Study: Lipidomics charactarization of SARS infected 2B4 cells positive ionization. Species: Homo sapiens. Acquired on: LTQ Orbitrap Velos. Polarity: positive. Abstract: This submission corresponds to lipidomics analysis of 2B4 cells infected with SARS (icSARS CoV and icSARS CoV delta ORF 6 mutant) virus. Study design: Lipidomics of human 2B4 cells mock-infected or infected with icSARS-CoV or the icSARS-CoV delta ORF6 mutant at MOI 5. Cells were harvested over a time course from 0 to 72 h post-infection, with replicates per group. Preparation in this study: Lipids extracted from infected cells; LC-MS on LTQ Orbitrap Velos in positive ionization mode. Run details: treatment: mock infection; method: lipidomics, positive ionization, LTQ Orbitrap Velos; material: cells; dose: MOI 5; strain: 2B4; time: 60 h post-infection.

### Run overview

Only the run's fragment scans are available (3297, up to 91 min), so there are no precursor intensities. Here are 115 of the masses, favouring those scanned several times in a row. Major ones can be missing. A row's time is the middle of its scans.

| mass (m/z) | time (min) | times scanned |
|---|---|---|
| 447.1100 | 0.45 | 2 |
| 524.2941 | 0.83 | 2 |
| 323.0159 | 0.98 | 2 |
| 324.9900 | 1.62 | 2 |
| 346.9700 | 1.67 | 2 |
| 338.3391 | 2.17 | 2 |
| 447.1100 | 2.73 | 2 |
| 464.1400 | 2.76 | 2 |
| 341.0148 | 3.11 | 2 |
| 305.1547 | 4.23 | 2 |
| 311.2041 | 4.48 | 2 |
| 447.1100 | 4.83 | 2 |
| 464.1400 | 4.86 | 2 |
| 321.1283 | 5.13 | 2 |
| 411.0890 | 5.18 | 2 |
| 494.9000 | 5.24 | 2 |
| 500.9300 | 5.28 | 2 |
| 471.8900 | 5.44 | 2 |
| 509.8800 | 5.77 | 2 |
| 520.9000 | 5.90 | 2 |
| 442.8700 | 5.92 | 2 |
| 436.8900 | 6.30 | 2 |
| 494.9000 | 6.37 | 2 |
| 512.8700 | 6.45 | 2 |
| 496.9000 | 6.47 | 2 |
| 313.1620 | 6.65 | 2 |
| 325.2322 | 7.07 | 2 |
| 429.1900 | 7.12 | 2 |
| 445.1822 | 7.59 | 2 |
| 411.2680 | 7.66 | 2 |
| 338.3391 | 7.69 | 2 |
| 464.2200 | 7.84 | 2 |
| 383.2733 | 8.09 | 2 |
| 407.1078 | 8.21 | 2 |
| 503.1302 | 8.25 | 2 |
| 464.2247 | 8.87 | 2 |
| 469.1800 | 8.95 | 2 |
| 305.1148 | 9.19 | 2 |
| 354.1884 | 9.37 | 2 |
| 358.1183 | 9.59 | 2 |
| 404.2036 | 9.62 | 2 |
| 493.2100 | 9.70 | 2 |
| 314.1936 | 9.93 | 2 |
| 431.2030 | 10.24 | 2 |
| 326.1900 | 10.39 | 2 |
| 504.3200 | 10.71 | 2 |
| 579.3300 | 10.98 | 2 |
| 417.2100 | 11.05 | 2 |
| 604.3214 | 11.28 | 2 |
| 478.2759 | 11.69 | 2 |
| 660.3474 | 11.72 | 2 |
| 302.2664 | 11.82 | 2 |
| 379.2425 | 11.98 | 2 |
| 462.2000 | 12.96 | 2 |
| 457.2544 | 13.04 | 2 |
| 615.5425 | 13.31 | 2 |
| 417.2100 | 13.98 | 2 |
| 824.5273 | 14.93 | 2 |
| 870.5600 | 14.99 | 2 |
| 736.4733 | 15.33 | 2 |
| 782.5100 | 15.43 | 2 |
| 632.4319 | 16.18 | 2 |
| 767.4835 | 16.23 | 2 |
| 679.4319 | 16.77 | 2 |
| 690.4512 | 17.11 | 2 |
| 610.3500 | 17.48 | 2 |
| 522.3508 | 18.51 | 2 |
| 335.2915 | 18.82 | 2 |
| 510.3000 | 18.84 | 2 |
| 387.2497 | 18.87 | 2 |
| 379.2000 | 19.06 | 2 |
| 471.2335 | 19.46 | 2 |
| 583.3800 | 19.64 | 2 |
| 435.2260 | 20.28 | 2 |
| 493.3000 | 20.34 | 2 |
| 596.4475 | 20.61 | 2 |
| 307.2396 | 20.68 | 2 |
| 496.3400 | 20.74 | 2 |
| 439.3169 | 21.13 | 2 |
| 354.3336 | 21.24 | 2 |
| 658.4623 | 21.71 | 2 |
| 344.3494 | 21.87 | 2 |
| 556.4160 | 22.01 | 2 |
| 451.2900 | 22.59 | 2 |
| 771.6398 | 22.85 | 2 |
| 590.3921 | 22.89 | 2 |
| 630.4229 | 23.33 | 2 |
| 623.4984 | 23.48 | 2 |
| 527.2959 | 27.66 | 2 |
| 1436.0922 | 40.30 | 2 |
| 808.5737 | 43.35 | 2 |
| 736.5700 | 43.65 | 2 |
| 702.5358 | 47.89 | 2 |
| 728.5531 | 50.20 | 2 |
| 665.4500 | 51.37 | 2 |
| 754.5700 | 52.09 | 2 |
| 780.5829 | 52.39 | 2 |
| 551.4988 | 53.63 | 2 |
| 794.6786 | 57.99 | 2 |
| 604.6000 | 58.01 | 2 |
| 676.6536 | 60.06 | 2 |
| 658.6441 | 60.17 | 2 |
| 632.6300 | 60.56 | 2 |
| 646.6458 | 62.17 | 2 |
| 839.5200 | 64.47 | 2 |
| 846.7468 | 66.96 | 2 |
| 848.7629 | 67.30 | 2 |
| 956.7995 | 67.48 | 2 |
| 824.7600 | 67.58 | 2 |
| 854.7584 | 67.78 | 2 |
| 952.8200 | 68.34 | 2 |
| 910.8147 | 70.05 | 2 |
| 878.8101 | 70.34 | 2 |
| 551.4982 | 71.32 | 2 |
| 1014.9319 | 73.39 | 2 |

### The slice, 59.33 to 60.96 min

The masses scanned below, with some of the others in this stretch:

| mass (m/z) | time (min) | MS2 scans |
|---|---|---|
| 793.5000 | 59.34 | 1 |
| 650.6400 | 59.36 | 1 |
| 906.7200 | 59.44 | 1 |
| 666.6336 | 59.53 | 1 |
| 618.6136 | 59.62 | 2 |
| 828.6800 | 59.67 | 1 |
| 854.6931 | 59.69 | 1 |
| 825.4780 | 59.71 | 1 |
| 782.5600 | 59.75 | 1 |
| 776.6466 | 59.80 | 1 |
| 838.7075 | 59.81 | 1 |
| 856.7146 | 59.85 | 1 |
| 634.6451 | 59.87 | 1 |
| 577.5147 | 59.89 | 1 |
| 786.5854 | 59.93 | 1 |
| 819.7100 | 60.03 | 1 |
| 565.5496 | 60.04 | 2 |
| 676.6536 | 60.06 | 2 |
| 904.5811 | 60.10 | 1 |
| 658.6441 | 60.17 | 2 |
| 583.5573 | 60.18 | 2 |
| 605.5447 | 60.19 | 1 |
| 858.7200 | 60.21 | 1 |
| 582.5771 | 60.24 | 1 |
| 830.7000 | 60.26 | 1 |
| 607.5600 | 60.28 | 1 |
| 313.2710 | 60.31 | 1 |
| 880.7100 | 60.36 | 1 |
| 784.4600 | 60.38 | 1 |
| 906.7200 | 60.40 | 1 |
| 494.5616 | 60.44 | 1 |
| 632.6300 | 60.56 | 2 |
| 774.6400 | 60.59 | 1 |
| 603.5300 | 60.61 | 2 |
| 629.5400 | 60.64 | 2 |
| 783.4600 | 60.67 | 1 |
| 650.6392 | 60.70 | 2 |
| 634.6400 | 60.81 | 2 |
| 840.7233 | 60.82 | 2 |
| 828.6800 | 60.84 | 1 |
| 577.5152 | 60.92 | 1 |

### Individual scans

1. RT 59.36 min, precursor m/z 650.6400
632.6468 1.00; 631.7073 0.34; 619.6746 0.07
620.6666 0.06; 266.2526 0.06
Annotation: Likely inorganic or metal-containing ion.

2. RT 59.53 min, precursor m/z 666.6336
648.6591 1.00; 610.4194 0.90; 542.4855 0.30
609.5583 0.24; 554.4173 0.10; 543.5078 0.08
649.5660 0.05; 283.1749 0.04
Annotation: Ion formula probably C42H84NO4+. Some main peaks are unassigned, so the spectrum may be mixed.

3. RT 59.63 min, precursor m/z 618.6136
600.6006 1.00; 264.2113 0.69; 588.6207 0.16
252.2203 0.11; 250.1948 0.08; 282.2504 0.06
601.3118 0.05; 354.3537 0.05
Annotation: Ion formula probably C41H80NO2+.

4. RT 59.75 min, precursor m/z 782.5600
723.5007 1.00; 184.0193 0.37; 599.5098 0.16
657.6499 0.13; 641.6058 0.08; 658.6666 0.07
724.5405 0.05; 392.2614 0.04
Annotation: Ion formula probably C42H82NNaO8P+. This scan alone may not settle the call.

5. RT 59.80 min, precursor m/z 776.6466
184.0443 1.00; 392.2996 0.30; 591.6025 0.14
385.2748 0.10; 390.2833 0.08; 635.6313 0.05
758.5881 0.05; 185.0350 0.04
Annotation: Ion formula probably C44H91NO7P+.

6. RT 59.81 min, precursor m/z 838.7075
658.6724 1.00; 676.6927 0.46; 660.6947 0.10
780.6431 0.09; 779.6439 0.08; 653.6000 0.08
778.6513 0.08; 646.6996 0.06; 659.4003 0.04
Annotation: Ion formula C50H96NO8+; adduct and structure open. This scan alone may not settle the call.

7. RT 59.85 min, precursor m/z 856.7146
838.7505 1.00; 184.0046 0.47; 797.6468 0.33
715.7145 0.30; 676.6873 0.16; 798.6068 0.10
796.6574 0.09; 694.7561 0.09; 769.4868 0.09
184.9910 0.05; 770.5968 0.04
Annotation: Ion formula probably C50H98NO9+. This scan alone may not settle the call.

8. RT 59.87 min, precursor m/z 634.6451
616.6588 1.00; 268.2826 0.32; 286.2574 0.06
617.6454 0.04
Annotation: Ion formula probably C42H84NO2+. Some main peaks are unassigned, so the spectrum may be mixed.

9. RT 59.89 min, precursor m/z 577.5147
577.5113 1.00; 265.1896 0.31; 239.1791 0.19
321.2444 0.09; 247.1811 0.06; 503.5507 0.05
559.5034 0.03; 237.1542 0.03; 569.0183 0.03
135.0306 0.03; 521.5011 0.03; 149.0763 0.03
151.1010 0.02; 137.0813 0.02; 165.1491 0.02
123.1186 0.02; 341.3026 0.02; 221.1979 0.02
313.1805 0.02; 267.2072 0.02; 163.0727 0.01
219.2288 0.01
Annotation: Precursor loses H2O to 559.5034. Low-mass fragments fit 137.0813 C6H9N4+.

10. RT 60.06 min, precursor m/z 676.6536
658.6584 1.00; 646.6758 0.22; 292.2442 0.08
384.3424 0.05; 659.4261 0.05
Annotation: Ion formula probably C44H86NO3+. Some main peaks are unassigned, so the spectrum may be mixed.

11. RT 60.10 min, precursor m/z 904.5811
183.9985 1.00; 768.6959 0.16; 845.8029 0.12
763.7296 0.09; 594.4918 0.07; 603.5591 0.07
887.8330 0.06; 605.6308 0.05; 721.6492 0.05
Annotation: Ion formula probably C47H87NO13P+. This scan alone may not settle the call.
Peak formulas, by exact mass: 183.9985: C3H7NO6P+; 594.4918: C32H68NO8+

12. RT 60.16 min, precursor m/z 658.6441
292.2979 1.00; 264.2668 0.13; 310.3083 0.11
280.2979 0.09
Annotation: Ion formula C44H84NO2+; adduct and structure open. Class: Sphingolipids.
Peak formulas, by exact mass: 264.2668: C18H34N+; 280.2979: C19H38N+; 292.2979: C20H38N+; 310.3083: C20H40NO+

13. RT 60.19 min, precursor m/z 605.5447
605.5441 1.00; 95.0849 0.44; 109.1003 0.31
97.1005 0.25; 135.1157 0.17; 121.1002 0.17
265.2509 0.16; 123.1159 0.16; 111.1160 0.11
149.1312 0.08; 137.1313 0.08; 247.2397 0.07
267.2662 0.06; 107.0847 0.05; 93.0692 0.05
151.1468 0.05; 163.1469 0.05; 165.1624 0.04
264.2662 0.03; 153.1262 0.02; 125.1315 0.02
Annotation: Ion C39H73O4+, likely [M+H-H2O]+ of C39H74O5; structure open. Class: Glycerolipids.
Peak formulas, by exact mass: 93.0692: C7H9+; 95.0849: C7H11+; 97.1005: C7H13+; 107.0847: C8H11+; 109.1003: C8H13+; 111.1160: C8H15+; 121.1002: C9H13+; 123.1159: C9H15+; 125.1315: C9H17+; 135.1157: C10H15+; 137.1313: C10H17+; 149.1312: C11H17+; 151.1468: C11H19+; 153.1262: C10H17O+; 163.1469: C12H19+; 165.1624: C12H21+; 247.2397: C18H31+; 265.2509: C18H33O+; 267.2662: C18H35O+; 605.5441: C39H73O4+ (precursor)

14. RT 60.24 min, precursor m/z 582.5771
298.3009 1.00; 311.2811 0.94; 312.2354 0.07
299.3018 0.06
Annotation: Ion formula C37H76NO3+; adduct and structure open. This scan alone may not settle the call.

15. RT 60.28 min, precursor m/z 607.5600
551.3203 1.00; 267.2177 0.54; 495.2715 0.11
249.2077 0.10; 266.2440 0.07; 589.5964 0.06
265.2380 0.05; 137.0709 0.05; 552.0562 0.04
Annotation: Ion formula C39H75O4+; adduct and structure open. This scan alone may not settle the call.

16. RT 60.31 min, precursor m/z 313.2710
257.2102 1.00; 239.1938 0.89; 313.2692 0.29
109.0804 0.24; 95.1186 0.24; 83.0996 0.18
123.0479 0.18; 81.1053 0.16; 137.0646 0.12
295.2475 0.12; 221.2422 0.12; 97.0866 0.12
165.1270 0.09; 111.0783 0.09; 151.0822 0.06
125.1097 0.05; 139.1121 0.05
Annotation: Ion formula probably C19H37O3+. Some main peaks are unassigned, so the spectrum may be mixed.

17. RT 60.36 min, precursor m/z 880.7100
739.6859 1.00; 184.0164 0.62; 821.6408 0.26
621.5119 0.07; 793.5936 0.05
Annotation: Ion formula probably C52H99NO7P+. This scan alone may not settle the call.

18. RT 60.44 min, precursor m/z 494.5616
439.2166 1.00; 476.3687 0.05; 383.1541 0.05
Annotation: Ion formula probably C34H72N+.

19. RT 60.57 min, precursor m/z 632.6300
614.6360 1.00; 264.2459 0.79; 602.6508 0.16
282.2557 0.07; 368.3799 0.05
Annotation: Ion formula probably C42H82NO2+. This scan alone may not settle the call. Some main peaks are unassigned, so the spectrum may be mixed.

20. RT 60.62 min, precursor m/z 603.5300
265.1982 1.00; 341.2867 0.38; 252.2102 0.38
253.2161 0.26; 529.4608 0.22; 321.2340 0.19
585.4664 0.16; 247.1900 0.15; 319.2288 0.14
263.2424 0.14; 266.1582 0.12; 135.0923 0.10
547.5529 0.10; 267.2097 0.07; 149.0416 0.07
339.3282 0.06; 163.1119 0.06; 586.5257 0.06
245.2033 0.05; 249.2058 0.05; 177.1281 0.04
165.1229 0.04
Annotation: Ion formula C39H71O4+; adduct and structure open. This scan alone may not settle the call.

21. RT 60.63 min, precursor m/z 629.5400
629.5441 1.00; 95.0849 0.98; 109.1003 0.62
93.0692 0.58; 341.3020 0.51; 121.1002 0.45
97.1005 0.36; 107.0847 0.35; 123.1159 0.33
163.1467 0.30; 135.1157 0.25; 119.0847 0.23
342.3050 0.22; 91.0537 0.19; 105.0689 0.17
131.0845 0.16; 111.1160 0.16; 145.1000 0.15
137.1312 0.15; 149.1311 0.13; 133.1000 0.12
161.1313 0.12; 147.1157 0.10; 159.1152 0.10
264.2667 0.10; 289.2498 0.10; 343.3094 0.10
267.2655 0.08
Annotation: Low-mass fragments fit 163.1467 C12H19+, 161.1313 C12H17+, 159.1152 C12H15+, 149.1311 C11H17+, 147.1157 C11H15+, 145.1000 C11H13+, 137.1312 C10H17+, 135.1157 C10H15+, 133.1000 C10H13+, 131.0845 C10H11+, 123.1159 C9H15+, 121.1002 C9H13+, 119.0847 C9H11+, 111.1160 C8H15+, 109.1003 C8H13+, 107.0847 C8H11+, 105.0689 C8H9+, 97.1005 C7H13+, 95.0849 C7H11+, 93.0692 C7H9+, 91.0537 C7H7+. Formula candidates: C36H73N2O6+ 0.47.

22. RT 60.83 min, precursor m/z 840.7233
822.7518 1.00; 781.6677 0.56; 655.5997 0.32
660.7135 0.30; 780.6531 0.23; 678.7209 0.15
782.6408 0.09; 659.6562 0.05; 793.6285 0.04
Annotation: Ion formula C50H98NO8+; adduct and structure open. This scan alone may not settle the call. Some main peaks are unassigned, so the spectrum may be mixed.

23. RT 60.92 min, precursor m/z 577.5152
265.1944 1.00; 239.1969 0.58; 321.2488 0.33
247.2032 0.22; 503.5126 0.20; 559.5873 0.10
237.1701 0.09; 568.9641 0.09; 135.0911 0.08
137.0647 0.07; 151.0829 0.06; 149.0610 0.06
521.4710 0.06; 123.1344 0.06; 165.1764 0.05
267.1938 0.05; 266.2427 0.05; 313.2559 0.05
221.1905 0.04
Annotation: Ion formula probably C37H69O4+. This scan alone may not settle the call.

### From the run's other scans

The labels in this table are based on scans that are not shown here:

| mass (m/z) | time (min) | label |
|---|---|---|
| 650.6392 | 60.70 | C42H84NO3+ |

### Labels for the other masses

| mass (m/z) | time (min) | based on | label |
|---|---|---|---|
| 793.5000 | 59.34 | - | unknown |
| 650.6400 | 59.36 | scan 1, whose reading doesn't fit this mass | unknown |
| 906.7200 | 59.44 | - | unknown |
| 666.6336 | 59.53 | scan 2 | tentatively C42H84NO4+ (the spectrum may be mixed) |
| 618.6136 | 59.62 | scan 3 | tentatively C41H80NO2+ |
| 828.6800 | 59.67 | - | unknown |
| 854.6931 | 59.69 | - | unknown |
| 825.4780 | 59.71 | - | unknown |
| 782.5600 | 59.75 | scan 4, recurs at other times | tentatively C42H82NNaO8P+ (perhaps background, or a peak's tail) |
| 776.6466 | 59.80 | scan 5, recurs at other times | tentatively C44H91NO7P+ (perhaps background, or a peak's tail) |
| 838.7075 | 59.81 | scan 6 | probably C50H96NO8+ |
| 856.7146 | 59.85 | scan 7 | tentatively C50H98NO9+ |
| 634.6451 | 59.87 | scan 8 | tentatively C42H84NO2+ (the spectrum may be mixed) |
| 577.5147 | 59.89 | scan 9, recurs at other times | unknown (perhaps background, or a peak's tail) |
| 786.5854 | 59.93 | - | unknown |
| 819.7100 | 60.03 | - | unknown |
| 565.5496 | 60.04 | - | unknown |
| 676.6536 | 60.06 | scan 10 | tentatively C44H86NO3+ (the spectrum may be mixed) |
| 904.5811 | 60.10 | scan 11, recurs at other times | tentatively C47H87NO13P+ (perhaps background, or a peak's tail) |
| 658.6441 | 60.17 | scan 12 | C44H84NO2+ |
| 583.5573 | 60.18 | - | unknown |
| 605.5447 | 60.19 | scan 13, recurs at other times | probably C39H74O5 [M+H-H2O]+ (perhaps background, or a peak's tail) |
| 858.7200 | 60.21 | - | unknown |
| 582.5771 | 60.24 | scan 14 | probably C37H76NO3+ |
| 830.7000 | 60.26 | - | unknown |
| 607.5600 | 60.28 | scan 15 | probably C39H75O4+ |
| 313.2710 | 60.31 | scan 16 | tentatively C19H37O3+ (the spectrum may be mixed) |
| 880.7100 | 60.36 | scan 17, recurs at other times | tentatively C52H99NO7P+ (perhaps background, or a peak's tail) |
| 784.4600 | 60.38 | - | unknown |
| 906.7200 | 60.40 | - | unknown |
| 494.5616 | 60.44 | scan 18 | tentatively C34H72N+ |
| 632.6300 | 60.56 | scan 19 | tentatively C42H82NO2+ (the spectrum may be mixed) |
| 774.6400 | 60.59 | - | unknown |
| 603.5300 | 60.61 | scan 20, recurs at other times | probably C39H71O4+ (perhaps background, or a peak's tail) |
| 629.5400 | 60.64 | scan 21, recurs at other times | unknown (perhaps background, or a peak's tail) |
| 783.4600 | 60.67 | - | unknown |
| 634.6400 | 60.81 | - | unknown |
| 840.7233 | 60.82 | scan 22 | probably C50H98NO8+ (the spectrum may be mixed) |
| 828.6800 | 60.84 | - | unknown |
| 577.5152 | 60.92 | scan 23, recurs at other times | tentatively C37H69O4+ (perhaps background, or a peak's tail) |